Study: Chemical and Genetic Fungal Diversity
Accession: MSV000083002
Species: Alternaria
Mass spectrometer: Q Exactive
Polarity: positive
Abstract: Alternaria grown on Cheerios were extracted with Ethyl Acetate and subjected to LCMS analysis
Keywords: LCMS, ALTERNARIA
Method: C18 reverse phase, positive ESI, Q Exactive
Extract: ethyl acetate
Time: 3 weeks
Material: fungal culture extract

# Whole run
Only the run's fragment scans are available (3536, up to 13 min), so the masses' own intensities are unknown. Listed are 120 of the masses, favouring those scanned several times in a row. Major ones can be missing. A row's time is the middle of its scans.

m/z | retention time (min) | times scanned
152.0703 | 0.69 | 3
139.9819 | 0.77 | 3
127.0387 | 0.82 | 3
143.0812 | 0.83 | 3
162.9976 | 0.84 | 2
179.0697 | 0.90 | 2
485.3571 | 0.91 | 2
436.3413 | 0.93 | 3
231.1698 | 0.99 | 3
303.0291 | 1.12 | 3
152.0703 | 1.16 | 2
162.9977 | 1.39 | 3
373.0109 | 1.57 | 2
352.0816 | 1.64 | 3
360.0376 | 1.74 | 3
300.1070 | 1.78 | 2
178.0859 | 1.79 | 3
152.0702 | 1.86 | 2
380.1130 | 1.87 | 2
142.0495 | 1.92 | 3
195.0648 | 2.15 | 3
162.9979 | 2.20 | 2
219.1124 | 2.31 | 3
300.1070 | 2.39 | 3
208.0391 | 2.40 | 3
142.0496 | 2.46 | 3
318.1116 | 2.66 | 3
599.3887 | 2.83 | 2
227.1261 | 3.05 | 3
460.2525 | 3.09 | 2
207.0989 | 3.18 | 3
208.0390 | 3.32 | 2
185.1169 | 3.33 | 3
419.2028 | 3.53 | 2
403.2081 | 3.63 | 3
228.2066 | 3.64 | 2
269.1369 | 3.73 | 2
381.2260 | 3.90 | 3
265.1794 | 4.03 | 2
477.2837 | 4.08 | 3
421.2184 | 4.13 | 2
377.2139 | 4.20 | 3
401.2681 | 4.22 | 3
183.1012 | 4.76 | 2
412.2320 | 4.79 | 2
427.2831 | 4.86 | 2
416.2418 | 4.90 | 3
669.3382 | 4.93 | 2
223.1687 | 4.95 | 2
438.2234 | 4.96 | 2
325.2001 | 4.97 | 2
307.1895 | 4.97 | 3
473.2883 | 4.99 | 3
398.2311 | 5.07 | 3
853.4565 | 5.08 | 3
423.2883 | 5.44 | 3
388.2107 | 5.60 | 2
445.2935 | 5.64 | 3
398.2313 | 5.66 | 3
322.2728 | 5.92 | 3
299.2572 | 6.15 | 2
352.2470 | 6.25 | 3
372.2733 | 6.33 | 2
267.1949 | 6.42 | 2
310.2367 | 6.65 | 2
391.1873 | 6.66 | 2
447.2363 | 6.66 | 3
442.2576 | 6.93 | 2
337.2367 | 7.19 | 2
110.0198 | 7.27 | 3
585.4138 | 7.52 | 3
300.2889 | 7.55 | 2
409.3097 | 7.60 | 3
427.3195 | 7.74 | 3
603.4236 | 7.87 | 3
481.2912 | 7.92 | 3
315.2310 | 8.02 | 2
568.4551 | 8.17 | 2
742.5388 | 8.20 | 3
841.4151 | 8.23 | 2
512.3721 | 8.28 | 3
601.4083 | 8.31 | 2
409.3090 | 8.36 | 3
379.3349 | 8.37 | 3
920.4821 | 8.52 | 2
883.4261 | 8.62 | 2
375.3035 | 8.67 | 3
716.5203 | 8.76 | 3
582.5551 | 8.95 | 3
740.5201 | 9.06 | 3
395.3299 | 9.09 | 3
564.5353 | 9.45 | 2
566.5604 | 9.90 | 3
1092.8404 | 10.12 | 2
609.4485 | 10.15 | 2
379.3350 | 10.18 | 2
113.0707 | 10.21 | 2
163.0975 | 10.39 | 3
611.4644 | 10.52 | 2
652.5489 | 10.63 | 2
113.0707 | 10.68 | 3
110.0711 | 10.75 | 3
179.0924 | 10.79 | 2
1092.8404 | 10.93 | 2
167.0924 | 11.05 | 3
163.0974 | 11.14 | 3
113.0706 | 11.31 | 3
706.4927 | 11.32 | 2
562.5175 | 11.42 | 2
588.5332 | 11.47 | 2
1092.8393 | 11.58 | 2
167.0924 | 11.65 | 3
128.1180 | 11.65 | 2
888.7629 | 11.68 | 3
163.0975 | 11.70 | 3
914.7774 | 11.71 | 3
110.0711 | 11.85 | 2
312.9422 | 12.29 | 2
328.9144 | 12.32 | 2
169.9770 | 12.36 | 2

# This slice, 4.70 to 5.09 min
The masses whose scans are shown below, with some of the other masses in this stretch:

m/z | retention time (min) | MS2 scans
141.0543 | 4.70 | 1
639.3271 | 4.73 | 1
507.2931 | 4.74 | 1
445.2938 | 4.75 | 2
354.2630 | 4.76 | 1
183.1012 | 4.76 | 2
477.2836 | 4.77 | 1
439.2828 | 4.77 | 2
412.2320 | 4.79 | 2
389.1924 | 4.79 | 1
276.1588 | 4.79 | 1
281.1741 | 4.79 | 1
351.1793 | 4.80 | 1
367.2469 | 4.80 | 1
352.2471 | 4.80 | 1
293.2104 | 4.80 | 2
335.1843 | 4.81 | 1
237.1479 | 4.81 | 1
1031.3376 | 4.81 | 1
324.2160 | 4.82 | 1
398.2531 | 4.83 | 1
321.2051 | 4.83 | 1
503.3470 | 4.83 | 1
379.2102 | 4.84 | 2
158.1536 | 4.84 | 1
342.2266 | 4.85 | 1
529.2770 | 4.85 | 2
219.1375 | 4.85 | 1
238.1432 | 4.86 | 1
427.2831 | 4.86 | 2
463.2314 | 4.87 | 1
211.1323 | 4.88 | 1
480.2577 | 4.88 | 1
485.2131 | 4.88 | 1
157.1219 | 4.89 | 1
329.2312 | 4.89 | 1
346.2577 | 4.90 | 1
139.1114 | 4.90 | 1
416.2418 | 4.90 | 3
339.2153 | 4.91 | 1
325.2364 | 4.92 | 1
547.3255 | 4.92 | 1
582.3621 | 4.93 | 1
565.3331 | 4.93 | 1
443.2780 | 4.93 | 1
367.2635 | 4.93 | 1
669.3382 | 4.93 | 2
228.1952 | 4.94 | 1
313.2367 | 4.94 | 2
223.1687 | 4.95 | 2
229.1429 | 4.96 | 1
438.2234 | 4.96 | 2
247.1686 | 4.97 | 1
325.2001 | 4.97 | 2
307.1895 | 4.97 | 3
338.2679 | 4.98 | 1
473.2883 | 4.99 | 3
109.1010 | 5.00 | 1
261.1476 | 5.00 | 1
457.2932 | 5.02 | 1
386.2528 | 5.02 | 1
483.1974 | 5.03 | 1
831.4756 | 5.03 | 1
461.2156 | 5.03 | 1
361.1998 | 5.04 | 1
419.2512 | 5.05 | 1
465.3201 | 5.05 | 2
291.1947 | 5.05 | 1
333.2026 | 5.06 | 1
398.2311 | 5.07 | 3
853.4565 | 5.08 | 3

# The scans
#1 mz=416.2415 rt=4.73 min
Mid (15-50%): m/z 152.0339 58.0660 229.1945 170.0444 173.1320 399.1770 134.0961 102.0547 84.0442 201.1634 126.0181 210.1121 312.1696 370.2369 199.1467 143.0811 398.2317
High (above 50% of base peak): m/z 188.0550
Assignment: Ion C24H34NO5+, likely [M+H]+ of C24H33NO5; structure open.
Peak assignments:
- 84.0442 C4H6NO+
- 102.0547 C4H8NO2+
- 126.0181 C5H4NO3+
- 134.0961 C9H12N+
- 152.0339 C7H6NO3+
- 170.0444 C7H8NO4+
- 173.1320 C13H17+
- 188.0550 C7H10NO5+
- 199.1467 C15H19+
- 201.1634 C15H21+
- 210.1121 C11H16NO3+
- 229.1945 C17H25+
- 370.2369 C23H32NO3+ (CH2O2 lost)
- 398.2317 C24H32NO4+ (H2O lost)

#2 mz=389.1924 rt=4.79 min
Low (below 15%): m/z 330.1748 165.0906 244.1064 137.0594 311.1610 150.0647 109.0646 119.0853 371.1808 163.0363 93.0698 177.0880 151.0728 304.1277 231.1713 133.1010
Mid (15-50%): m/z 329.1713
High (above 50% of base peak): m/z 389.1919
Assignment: Ion C20H30NaO6+, likely [M+Na]+ of C20H30O6; structure open.
Chance of each structure for C20H30O6 [M+Na]+:
- CC=CC(CC1C(=O)C=CC1(O)CCCCCCCC(=O)O)OC(C)=O: 18%
- CCC1=C(COC(C)=O)C(=O)C(C)(C=C(C)C(OC(C)=O)C(C)CC)O1: 10%
- none of these: 72%
Peak assignments:
- 137.0594 C8H9O2+
- 165.0906 C10H13O2+
- 311.1610 C18H24NaO3+ (C2H6O3 lost)
- 329.1713 C18H26NaO4+ (C2H4O2 lost)
- 389.1919 C20H30NaO6+ precursor

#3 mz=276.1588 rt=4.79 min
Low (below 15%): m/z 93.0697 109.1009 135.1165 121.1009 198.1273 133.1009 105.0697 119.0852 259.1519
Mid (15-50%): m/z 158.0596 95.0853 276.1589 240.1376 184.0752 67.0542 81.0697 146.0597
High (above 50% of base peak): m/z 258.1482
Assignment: Composition C16H22NO3+; not identified further. May be an in-source fragment.
Peak assignments:
- 67.0542 C5H7+
- 81.0697 C6H9+
- 93.0697 C7H9+
- 95.0853 C7H11+
- 105.0697 C8H9+
- 109.1009 C8H13+
- 119.0852 C9H11+
- 135.1165 C10H15+
- 146.0597 C9H8NO+
- 158.0596 C10H8NO+
- 198.1273 C14H16N+ (C2H6O3 lost)
- 240.1376 C16H18NO+ (2 H2O lost)
- 258.1482 C16H20NO2+ (H2O lost)
- 276.1589 C16H22NO3+ precursor

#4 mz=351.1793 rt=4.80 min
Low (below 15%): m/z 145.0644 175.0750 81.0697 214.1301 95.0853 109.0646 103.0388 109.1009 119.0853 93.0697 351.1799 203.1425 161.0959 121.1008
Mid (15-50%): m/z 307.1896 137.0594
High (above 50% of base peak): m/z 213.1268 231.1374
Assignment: Ion C19H27O6+, likely [M+H]+ of C19H26O6; structure open.
Peak assignments:
- 81.0697 C6H9+
- 93.0697 C7H9+
- 95.0853 C7H11+
- 103.0388 C4H7O3+
- 109.0646 C7H9O+
- 109.1009 C8H13+
- 119.0853 C9H11+
- 137.0594 C8H9O2+
- 145.0644 C10H9O+
- 161.0959 C11H13O+
- 175.0750 C11H11O2+
- 203.1425 C14H19O+
- 213.1268 C15H17O+
- 231.1374 C15H19O2+
- 307.1896 C18H27O4+ (CO2 lost)
- 351.1799 C19H27O6+ precursor

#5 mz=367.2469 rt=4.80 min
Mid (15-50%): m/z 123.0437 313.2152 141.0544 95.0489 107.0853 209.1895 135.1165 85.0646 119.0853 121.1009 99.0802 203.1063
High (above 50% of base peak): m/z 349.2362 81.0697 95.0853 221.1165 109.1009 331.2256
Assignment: Composition C21H35O5+; not identified further. Class: Prenol lipids.
Peak assignments:
- 81.0697 C6H9+
- 85.0646 C5H9O+
- 95.0489 C6H7O+
- 95.0853 C7H11+
- 99.0802 C6H11O+
- 107.0853 C8H11+
- 109.1009 C8H13+
- 119.0853 C9H11+
- 123.0437 C7H7O2+
- 135.1165 C10H15+
- 141.0544 C7H9O3+
- 209.1895 C14H25O+
- 221.1165 C13H17O3+
- 313.2152 C21H29O2+ (3 H2O lost)
- 331.2256 C21H31O3+ (2 H2O lost)
- 349.2362 C21H33O4+ (H2O lost)

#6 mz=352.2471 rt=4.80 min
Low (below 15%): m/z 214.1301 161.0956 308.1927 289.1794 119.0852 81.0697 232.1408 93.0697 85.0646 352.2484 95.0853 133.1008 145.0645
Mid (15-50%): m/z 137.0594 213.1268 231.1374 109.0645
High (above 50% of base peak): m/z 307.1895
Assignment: Ion C20H34NO4+, likely [M+NH4]+ of C20H30O4; structure open.
Peak assignments:
- 81.0697 C6H9+
- 85.0646 C5H9O+
- 93.0697 C7H9+
- 95.0853 C7H11+
- 109.0645 C7H9O+
- 119.0852 C9H11+
- 137.0594 C8H9O2+
- 145.0645 C10H9O+
- 161.0956 C11H13O+
- 289.1794 C18H25O3+
- 307.1895 C18H27O4+ (C2H7N lost)
- 352.2484 C20H34NO4+ precursor

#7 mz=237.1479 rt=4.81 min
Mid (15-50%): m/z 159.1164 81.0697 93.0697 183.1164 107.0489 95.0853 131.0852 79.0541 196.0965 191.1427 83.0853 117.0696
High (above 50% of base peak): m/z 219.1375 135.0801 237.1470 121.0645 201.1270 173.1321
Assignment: Composition C14H21O3+; not identified further.
Peak assignments:
- 79.0541 C6H7+
- 81.0697 C6H9+
- 83.0853 C6H11+
- 93.0697 C7H9+
- 95.0853 C7H11+
- 107.0489 C7H7O+
- 117.0696 C9H9+
- 121.0645 C8H9O+
- 131.0852 C10H11+
- 135.0801 C9H11O+
- 159.1164 C12H15+ (C2H6O3 lost)
- 173.1321 C13H17+ (CH2O2 + H2O lost)
- 183.1164 C14H15+ (3 H2O lost)
- 191.1427 C13H19O+ (CH2O2 lost)
- 201.1270 C14H17O+ (2 H2O lost)
- 219.1375 C14H19O2+ (H2O lost)
- 237.1470 C14H21O3+ precursor

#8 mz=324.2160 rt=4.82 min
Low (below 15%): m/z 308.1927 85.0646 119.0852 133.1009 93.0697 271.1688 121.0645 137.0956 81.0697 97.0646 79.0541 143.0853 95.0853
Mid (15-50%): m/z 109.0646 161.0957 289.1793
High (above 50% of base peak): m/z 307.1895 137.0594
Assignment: Ion C18H30NO4+, likely [M+NH4]+ of C18H26O4; structure open.
Peak assignments:
- 79.0541 C6H7+
- 81.0697 C6H9+
- 85.0646 C5H9O+
- 93.0697 C7H9+
- 95.0853 C7H11+
- 97.0646 C6H9O+
- 109.0646 C7H9O+
- 119.0852 C9H11+
- 121.0645 C8H9O+
- 137.0594 C8H9O2+
- 137.0956 C9H13O+
- 143.0853 C11H11+
- 161.0957 C11H13O+
- 271.1688 C18H23O2+ (2 H2O + NH3 lost)
- 289.1793 C18H25O3+ (H2O + NH3 lost)
- 307.1895 C18H27O4+ (NH3 lost)

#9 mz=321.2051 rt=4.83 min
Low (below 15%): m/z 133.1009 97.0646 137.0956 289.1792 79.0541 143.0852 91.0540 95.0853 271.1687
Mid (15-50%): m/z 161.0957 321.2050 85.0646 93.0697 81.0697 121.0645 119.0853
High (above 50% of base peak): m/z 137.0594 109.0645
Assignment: Composition C19H29O4+; not identified further.
Peak assignments:
- 79.0541 C6H7+
- 81.0697 C6H9+
- 85.0646 C5H9O+
- 91.0540 C7H7+
- 93.0697 C7H9+
- 95.0853 C7H11+
- 97.0646 C6H9O+
- 109.0645 C7H9O+
- 119.0853 C9H11+
- 121.0645 C8H9O+
- 137.0594 C8H9O2+
- 137.0956 C9H13O+
- 143.0852 C11H11+
- 161.0957 C11H13O+
- 271.1687 C18H23O2+
- 289.1792 C18H25O3+ (CH4O lost)
- 321.2050 C19H29O4+ precursor

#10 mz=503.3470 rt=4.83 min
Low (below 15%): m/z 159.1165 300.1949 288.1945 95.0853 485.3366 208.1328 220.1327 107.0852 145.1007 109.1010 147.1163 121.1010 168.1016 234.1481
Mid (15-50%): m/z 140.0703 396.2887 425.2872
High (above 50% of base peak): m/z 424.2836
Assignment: Composition C29H47N2O5+; not identified further.
Peak assignments:
- 95.0853 C7H11+
- 107.0852 C8H11+
- 109.1010 C8H13+
- 140.0703 C7H10NO2+
- 145.1007 C11H13+
- 147.1163 C11H15+
- 159.1165 C12H15+
- 168.1016 C9H14NO2+
- 208.1328 C12H18NO2+
- 220.1327 C13H18NO2+
- 234.1481 C14H20NO2+
- 288.1945 C18H26NO2+
- 300.1949 C19H26NO2+
- 396.2887 C26H38NO2+
- 424.2836 C27H38NO3+
- 485.3366 C29H45N2O4+ (H2O lost)

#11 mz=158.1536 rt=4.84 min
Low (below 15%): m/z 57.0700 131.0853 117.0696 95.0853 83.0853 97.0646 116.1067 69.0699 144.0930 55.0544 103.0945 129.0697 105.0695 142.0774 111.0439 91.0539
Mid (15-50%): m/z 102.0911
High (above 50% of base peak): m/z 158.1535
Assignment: Ion C9H20NO+, likely [M+H]+ of C9H19NO; structure open.
Peak assignments:
- 57.0700 C4H9+
- 83.0853 C6H11+ (C3H9NO lost)
- 95.0853 C7H11+
- 102.0911 C5H12NO+ (C4H8 lost)
- 158.1535 C9H20NO+ precursor

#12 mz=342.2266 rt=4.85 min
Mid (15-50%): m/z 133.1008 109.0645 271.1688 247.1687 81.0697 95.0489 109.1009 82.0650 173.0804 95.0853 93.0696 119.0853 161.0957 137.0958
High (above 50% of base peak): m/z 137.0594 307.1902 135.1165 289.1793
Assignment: Composition C18H32NO5+; not identified further.
Peak assignments:
- 81.0697 C6H9+
- 93.0696 C7H9+
- 95.0489 C6H7O+
- 95.0853 C7H11+
- 109.0645 C7H9O+
- 109.1009 C8H13+
- 119.0853 C9H11+
- 135.1165 C10H15+
- 137.0594 C8H9O2+
- 137.0958 C9H13O+
- 161.0957 C11H13O+
- 173.0804 C8H13O4+
- 247.1687 C16H23O2+
- 271.1688 C18H23O2+
- 289.1793 C18H25O3+ (2 H2O + NH3 lost)
- 307.1902 C18H27O4+ (H2O + NH3 lost)

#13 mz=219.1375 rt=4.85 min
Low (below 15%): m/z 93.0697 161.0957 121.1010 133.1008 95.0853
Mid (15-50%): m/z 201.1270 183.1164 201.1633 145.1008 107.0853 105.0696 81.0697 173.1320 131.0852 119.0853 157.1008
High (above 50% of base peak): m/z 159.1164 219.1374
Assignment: Composition C14H19O2+; not identified further.
Peak assignments:
- 81.0697 C6H9+
- 93.0697 C7H9+
- 95.0853 C7H11+
- 105.0696 C8H9+
- 107.0853 C8H11+
- 119.0853 C9H11+
- 131.0852 C10H11+ (C4H8O2 lost)
- 145.1008 C11H13+ (C3H6O2 lost)
- 157.1008 C12H13+ (C2H6O2 lost)
- 159.1164 C12H15+ (C2H4O2 lost)
- 161.0957 C11H13O+ (C3H6O lost)
- 173.1320 C13H17+ (CH2O2 lost)
- 183.1164 C14H15+ (2 H2O lost)
- 201.1270 C14H17O+ (H2O lost)
- 219.1374 C14H19O2+ precursor

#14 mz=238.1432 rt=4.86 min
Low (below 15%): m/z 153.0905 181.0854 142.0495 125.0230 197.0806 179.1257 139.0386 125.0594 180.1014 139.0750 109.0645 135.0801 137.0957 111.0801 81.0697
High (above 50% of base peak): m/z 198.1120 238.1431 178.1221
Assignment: Composition C13H20NO3+; not identified further.
Peak assignments:
- 153.0905 C9H13O2+ (C4H7NO lost)
- 178.1221 C11H16NO+ (C2H4O2 lost)
- 181.0854 C10H13O3+ (C3H7N lost)
- 198.1120 C10H16NO3+ (C3H4 lost)
- 238.1431 C13H20NO3+ precursor

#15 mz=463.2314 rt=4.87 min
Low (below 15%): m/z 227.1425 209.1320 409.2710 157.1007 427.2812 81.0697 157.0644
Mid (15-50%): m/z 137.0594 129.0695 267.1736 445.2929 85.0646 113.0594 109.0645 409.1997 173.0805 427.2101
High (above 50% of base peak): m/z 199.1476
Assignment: Composition C25H35O8+; not identified further.
Peak assignments:
- 81.0697 C6H9+
- 85.0646 C5H9O+
- 109.0645 C7H9O+
- 113.0594 C6H9O2+
- 129.0695 C10H9+
- 137.0594 C8H9O2+
- 157.0644 C11H9O+
- 157.1007 C12H13+
- 173.0805 C8H13O4+
- 199.1476 C15H19+
- 209.1320 C16H17+
- 227.1425 C16H19O+
- 267.1736 C19H23O+
- 409.1997 C25H29O5+ (3 H2O lost)
- 427.2101 C25H31O6+ (2 H2O lost)

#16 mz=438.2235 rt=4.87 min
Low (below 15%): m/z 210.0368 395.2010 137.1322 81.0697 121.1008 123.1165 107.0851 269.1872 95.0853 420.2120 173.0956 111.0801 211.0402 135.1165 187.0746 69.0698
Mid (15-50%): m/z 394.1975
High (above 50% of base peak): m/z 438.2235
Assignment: Elutes with scan 1, and the two masses fit one molecule, C24H33NO5, as [M+H]+ there and [M+Na]+ here. So this ion is probably C24H33NNaO5+.
Peak assignments:
- 81.0697 C6H9+
- 95.0853 C7H11+
- 107.0851 C8H11+
- 123.1165 C9H15+
- 137.1322 C10H17+
- 173.0956 C12H13O+
- 210.0368 C7H9NNaO5+
- 269.1872 C17H26NaO+
- 394.1975 C22H29NNaO4+ (C2H4O lost)
- 438.2235 C24H33NNaO5+ precursor

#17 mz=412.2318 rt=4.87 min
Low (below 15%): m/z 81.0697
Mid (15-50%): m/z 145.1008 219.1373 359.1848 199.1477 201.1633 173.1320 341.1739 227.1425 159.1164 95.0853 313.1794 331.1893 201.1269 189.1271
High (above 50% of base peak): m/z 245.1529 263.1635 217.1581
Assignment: Ion C21H34NO7+, likely [M+NH4]+ of C21H30O7; structure open.
Peak assignments:
- 81.0697 C6H9+
- 95.0853 C7H11+
- 145.1008 C11H13+
- 159.1164 C12H15+
- 173.1320 C13H17+
- 189.1271 C13H17O+
- 199.1477 C15H19+
- 201.1269 C14H17O+
- 201.1633 C15H21+
- 217.1581 C15H21O+
- 219.1373 C14H19O2+
- 245.1529 C16H21O2+
- 263.1635 C16H23O3+
- 313.1794 C20H25O3+
- 331.1893 C20H27O4+
- 341.1739 C21H25O4+
- 359.1848 C21H27O5+ (2 H2O + NH3 lost)

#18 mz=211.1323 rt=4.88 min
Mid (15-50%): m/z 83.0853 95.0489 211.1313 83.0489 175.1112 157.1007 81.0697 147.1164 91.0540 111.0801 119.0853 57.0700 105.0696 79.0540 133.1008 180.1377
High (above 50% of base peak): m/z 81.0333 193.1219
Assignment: Composition C12H19O3+; not identified further.
Peak assignments:
- 57.0700 C4H9+
- 79.0540 C6H7+
- 81.0333 C5H5O+
- 81.0697 C6H9+
- 83.0489 C5H7O+
- 83.0853 C6H11+
- 91.0540 C7H7+
- 95.0489 C6H7O+
- 105.0696 C8H9+
- 111.0801 C7H11O+
- 119.0853 C9H11+ (C3H8O3 lost)
- 147.1164 C11H15+ (CH2O2 + H2O lost)
- 157.1007 C12H13+ (3 H2O lost)
- 175.1112 C12H15O+ (2 H2O lost)
- 193.1219 C12H17O2+ (H2O lost)
- 211.1313 C12H19O3+ precursor

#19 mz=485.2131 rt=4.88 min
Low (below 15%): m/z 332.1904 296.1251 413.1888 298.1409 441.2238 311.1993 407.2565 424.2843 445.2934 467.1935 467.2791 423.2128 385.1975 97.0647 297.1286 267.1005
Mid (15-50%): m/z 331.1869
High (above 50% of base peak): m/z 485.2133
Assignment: Composition C25H34NaO8+; not identified further.
Peak assignments:
- 331.1869 C18H28NaO4+
- 441.2238 C24H34NaO6+ (CO2 lost)
- 485.2133 C25H34NaO8+ precursor

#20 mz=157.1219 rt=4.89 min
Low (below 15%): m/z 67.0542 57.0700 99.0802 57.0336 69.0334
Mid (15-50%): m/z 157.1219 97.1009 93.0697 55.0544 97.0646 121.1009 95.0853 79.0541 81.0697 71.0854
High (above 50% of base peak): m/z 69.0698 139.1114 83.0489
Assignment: Composition C9H17O2+; not identified further.
Peak assignments:
- 55.0544 C4H7+
- 57.0336 C3H5O+
- 57.0700 C4H9+
- 67.0542 C5H7+ (C4H10O2 lost)
- 69.0334 C4H5O+ (C5H12O lost)
- 69.0698 C5H9+ (C4H8O2 lost)
- 71.0854 C5H11+ (C4H6O2 lost)
- 79.0541 C6H7+
- 81.0697 C6H9+ (C3H8O2 lost)
- 83.0489 C5H7O+ (C4H10O lost)
- 93.0697 C7H9+
- 95.0853 C7H11+ (C2H6O2 lost)
- 97.0646 C6H9O+ (C3H8O lost)
- 97.1009 C7H13+ (C2H4O2 lost)
- 99.0802 C6H11O+ (C3H6O lost)
- 139.1114 C9H15O+ (H2O lost)
- 157.1219 C9H17O2+ precursor

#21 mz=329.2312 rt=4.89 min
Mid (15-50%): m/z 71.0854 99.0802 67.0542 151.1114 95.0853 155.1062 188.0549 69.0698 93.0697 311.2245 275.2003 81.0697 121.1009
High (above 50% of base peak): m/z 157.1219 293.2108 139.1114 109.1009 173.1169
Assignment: Ion C18H33O5+, likely [M+H]+ of C18H32O5; structure open.
Peak assignments:
- 67.0542 C5H7+
- 69.0698 C5H9+
- 71.0854 C5H11+
- 81.0697 C6H9+
- 93.0697 C7H9+
- 95.0853 C7H11+
- 99.0802 C6H11O+
- 109.1009 C8H13+
- 139.1114 C9H15O+
- 151.1114 C10H15O+
- 155.1062 C9H15O2+
- 157.1219 C9H17O2+
- 173.1169 C9H17O3+
- 275.2003 C18H27O2+ (3 H2O lost)
- 293.2108 C18H29O3+ (2 H2O lost)

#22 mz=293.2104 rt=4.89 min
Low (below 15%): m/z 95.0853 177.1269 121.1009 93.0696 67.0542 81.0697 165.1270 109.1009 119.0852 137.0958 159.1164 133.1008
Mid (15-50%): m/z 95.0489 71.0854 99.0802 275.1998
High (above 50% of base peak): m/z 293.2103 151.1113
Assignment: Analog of FA 18:3;O; mass difference -2.0157, -H2. Likely C18H28O3, observed as [M+H]+. The link is tentative.
Peak assignments:
- 67.0542 C5H7+
- 71.0854 C5H11+
- 81.0697 C6H9+
- 93.0696 C7H9+
- 95.0489 C6H7O+
- 95.0853 C7H11+
- 99.0802 C6H11O+
- 109.1009 C8H13+
- 119.0852 C9H11+
- 137.0958 C9H13O+
- 151.1113 C10H15O+
- 159.1164 C12H15+
- 165.1270 C11H17O+
- 177.1269 C12H17O+
- 275.1998 C18H27O2+ (H2O lost)
- 293.2103 C18H29O3+ precursor

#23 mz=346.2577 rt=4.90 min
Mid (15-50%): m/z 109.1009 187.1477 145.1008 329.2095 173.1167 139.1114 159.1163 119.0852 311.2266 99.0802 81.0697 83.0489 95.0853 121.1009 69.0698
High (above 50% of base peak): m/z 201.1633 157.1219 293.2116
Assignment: Appears at about the same time as scan 21, and together they fit one molecule, C18H32O5, as [M+H]+ there and [M+NH4]+ here. So this ion is probably C18H36NO5+.
Peak assignments:
- 69.0698 C5H9+
- 81.0697 C6H9+
- 83.0489 C5H7O+
- 95.0853 C7H11+
- 99.0802 C6H11O+
- 109.1009 C8H13+
- 119.0852 C9H11+
- 139.1114 C9H15O+
- 145.1008 C11H13+
- 157.1219 C9H17O2+
- 159.1163 C12H15+
- 173.1167 C9H17O3+
- 187.1477 C14H19+
- 201.1633 C15H21+

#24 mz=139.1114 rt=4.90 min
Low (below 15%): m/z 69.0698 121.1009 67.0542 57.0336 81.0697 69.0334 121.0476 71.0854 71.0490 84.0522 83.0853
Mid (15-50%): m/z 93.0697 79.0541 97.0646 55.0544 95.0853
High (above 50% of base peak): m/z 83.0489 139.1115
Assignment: Composition C9H15O+; not identified further.
Peak assignments:
- 55.0544 C4H7+ (C5H8O lost)
- 57.0336 C3H5O+ (C6H10 lost)
- 67.0542 C5H7+ (C4H8O lost)
- 69.0334 C4H5O+ (C5H10 lost)
- 69.0698 C5H9+ (C4H6O lost)
- 71.0490 C4H7O+ (C5H8 lost)
- 71.0854 C5H11+ (C4H4O lost)
- 79.0541 C6H7+ (C3H8O lost)
- 81.0697 C6H9+ (C3H6O lost)
- 83.0489 C5H7O+ (C4H8 lost)
- 93.0697 C7H9+ (C2H6O lost)
- 95.0853 C7H11+ (C2H4O lost)
- 97.0646 C6H9O+ (C3H6 lost)
- 139.1115 C9H15O+ precursor

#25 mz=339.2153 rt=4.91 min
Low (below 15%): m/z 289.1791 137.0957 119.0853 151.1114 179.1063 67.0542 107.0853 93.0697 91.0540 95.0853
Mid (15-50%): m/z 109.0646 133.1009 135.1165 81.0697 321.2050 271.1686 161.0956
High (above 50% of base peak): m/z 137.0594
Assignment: Composition C19H31O5+; not identified further.
Peak assignments:
- 67.0542 C5H7+
- 81.0697 C6H9+
- 91.0540 C7H7+
- 93.0697 C7H9+
- 95.0853 C7H11+
- 107.0853 C8H11+
- 109.0646 C7H9O+
- 119.0853 C9H11+
- 135.1165 C10H15+
- 137.0594 C8H9O2+
- 137.0957 C9H13O+
- 151.1114 C10H15O+
- 161.0956 C11H13O+
- 179.1063 C11H15O2+
- 271.1686 C18H23O2+
- 289.1791 C18H25O3+
- 321.2050 C19H29O4+ (H2O lost)

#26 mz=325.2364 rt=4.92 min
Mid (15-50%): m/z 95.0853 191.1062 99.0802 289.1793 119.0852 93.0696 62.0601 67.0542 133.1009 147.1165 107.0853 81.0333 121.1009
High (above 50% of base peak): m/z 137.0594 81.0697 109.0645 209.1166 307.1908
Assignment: Composition C19H33O4+; not identified further.
Peak assignments:
- 67.0542 C5H7+
- 81.0333 C5H5O+
- 81.0697 C6H9+
- 93.0696 C7H9+
- 95.0853 C7H11+
- 99.0802 C6H11O+
- 107.0853 C8H11+
- 109.0645 C7H9O+
- 119.0852 C9H11+
- 137.0594 C8H9O2+
- 147.1165 C11H15+
- 209.1166 C12H17O3+

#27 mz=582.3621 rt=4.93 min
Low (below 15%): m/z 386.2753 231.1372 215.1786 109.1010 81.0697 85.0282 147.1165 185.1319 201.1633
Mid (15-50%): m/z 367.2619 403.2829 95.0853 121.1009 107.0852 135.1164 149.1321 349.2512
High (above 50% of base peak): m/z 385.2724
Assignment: Ion C31H52NO9+, likely [M+NH4]+ of C31H48O9; structure open.
Peak assignments:
- 81.0697 C6H9+
- 85.0282 C4H5O2+
- 95.0853 C7H11+
- 107.0852 C8H11+
- 109.1010 C8H13+
- 135.1164 C10H15+
- 147.1165 C11H15+
- 149.1321 C11H17+
- 185.1319 C14H17+
- 201.1633 C15H21+
- 215.1786 C16H23+
- 231.1372 C15H19O2+
- 385.2724 C25H37O3+
- 403.2829 C25H39O4+

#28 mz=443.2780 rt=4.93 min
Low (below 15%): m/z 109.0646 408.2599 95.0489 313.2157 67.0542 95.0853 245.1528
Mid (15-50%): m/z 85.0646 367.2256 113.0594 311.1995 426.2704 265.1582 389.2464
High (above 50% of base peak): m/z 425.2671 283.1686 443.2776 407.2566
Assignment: Composition C27H39O5+; not identified further.
Peak assignments:
- 67.0542 C5H7+
- 85.0646 C5H9O+
- 95.0489 C6H7O+
- 95.0853 C7H11+
- 109.0646 C7H9O+
- 113.0594 C6H9O2+
- 245.1528 C16H21O2+
- 265.1582 C19H21O+
- 283.1686 C19H23O2+
- 311.1995 C21H27O2+
- 313.2157 C21H29O2+
- 367.2256 C24H31O3+ (C3H8O2 lost)
- 389.2464 C27H33O2+ (3 H2O lost)
- 407.2566 C27H35O3+ (2 H2O lost)
- 425.2671 C27H37O4+ (H2O lost)
- 443.2776 C27H39O5+ precursor

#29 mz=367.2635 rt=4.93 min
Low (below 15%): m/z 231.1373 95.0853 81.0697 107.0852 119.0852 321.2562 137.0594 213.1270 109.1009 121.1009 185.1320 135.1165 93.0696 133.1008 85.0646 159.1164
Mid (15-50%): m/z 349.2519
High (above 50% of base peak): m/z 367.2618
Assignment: Composition C25H35O2+; not identified further. Class: Prenol lipids.
Peak assignments:
- 81.0697 C6H9+
- 85.0646 C5H9O+
- 93.0696 C7H9+
- 95.0853 C7H11+
- 107.0852 C8H11+
- 109.1009 C8H13+
- 119.0852 C9H11+
- 135.1165 C10H15+
- 137.0594 C8H9O2+
- 159.1164 C12H15+
- 185.1320 C14H17+
- 213.1270 C15H17O+
- 231.1373 C15H19O2+
- 321.2562 C24H33+ (CH2O2 lost)
- 349.2519 C25H33O+ (H2O lost)
- 367.2618 C25H35O2+ precursor

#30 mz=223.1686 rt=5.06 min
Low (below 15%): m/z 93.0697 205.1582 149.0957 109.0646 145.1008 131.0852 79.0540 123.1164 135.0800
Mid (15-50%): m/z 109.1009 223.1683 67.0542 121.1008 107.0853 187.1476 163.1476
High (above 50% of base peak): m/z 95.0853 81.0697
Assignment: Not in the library, but it fragments like FA 18:3 offset by -56.0626 = -C4H8. So [M+H]+ of C14H22O2. Reads as C4H8 fewer (shorter chain). Treat the relationship as a lead only.
Peak assignments:
- 67.0542 C5H7+
- 79.0540 C6H7+
- 81.0697 C6H9+
- 93.0697 C7H9+
- 95.0853 C7H11+
- 107.0853 C8H11+
- 109.0646 C7H9O+
- 109.1009 C8H13+
- 123.1164 C9H15+
- 135.0800 C9H11O+ (C5H12O lost)
- 145.1008 C11H13+
- 149.0957 C10H13O+ (C4H10O lost)
- 163.1476 C12H19+ (C2H4O2 lost)
- 187.1476 C14H19+ (2 H2O lost)
- 205.1582 C14H21O+ (H2O lost)
- 223.1683 C14H23O2+ precursor

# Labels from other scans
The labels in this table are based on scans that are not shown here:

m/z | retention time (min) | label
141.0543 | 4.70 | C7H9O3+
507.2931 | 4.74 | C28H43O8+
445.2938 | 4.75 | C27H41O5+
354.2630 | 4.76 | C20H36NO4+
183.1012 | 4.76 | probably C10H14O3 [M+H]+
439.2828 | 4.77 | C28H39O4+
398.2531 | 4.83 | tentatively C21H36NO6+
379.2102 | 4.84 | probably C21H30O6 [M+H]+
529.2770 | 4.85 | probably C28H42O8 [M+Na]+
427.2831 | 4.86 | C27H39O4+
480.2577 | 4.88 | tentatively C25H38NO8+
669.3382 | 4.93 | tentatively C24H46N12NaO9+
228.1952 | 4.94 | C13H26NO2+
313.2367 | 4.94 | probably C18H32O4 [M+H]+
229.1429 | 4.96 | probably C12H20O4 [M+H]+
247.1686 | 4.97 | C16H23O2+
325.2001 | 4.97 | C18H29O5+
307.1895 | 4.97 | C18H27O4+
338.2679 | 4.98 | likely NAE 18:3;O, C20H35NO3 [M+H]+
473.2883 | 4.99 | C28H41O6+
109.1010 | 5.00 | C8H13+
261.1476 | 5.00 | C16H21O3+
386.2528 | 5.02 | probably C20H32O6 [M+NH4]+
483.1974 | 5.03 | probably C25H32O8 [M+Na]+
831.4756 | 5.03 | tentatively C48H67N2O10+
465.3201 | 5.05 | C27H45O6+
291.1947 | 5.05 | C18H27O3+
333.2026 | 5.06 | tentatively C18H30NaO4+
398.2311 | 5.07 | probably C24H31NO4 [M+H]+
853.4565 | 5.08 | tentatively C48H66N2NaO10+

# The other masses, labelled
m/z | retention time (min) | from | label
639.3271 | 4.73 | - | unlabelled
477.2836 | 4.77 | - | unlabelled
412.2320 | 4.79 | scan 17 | probably C21H30O7 [M+NH4]+
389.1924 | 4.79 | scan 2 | probably C20H30O6 [M+Na]+
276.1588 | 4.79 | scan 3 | C16H22NO3+
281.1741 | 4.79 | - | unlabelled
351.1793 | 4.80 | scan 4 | probably C19H26O6 [M+H]+
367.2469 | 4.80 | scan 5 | C21H35O5+
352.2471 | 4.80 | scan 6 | probably C20H30O4 [M+NH4]+
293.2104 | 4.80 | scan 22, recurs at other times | probably C18H28O3 [M+H]+ (perhaps background, or a peak's tail)
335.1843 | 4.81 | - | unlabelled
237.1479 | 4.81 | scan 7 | C14H21O3+
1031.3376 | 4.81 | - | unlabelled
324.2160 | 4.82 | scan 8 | probably C18H26O4 [M+NH4]+
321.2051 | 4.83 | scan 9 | C19H29O4+
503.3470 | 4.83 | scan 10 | C29H47N2O5+
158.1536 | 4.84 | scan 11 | probably C9H19NO [M+H]+
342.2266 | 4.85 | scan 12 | C18H32NO5+
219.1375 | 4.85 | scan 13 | C14H19O2+
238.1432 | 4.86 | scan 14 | C13H20NO3+
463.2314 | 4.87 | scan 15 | C25H35O8+
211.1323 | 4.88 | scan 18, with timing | probably [M+H-H2O]+ of the molecule that gives 229.1429 (C12H20O4)
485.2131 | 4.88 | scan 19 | C25H34NaO8+
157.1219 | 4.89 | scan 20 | C9H17O2+
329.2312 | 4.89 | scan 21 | probably C18H32O5 [M+H]+
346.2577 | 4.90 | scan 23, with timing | probably [M+NH4]+ of the molecule that gives 329.2312 (C18H32O5)
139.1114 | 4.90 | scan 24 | C9H15O+
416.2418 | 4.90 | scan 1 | probably C24H33NO5 [M+H]+
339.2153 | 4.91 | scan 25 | C19H31O5+
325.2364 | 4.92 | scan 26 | C19H33O4+
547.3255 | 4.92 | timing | probably [M+H-H2O]+ of the molecule that gives 582.3621 (C31H48O9)
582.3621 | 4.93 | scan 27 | probably C31H48O9 [M+NH4]+
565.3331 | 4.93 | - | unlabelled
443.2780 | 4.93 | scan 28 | C27H39O5+
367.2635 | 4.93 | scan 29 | C25H35O2+
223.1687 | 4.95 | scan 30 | probably C14H22O2 [M+H]+
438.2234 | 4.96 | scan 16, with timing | probably [M+Na]+ of the molecule that gives 416.2418 (C24H33NO5)
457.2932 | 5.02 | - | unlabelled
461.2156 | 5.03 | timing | probably [M+H]+ of the molecule that gives 483.1974 (C25H32O8)
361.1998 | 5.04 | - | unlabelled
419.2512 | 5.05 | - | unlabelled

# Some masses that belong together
- At 4.89 min, 2 masses probably come from one molecule, C18H32O5: 329.2312 [M+H]+ and 346.2577 [M+NH4]+.
- At 4.90 min, 2 masses probably come from one molecule, C24H33NO5: 416.2418 [M+H]+ and 438.2234 [M+Na]+.
- At 4.93 min, 2 masses probably come from one molecule, C31H48O9: 582.3621 [M+NH4]+ and 547.3255 [M+H-H2O]+.
- At 4.96 min, 2 masses probably come from one molecule, C12H20O4: 229.1429 [M+H]+ and 211.1323 [M+H-H2O]+.
- At 5.03 min, 2 masses probably come from one molecule, C25H32O8: 483.1974 [M+Na]+ and 461.2156 [M+H]+.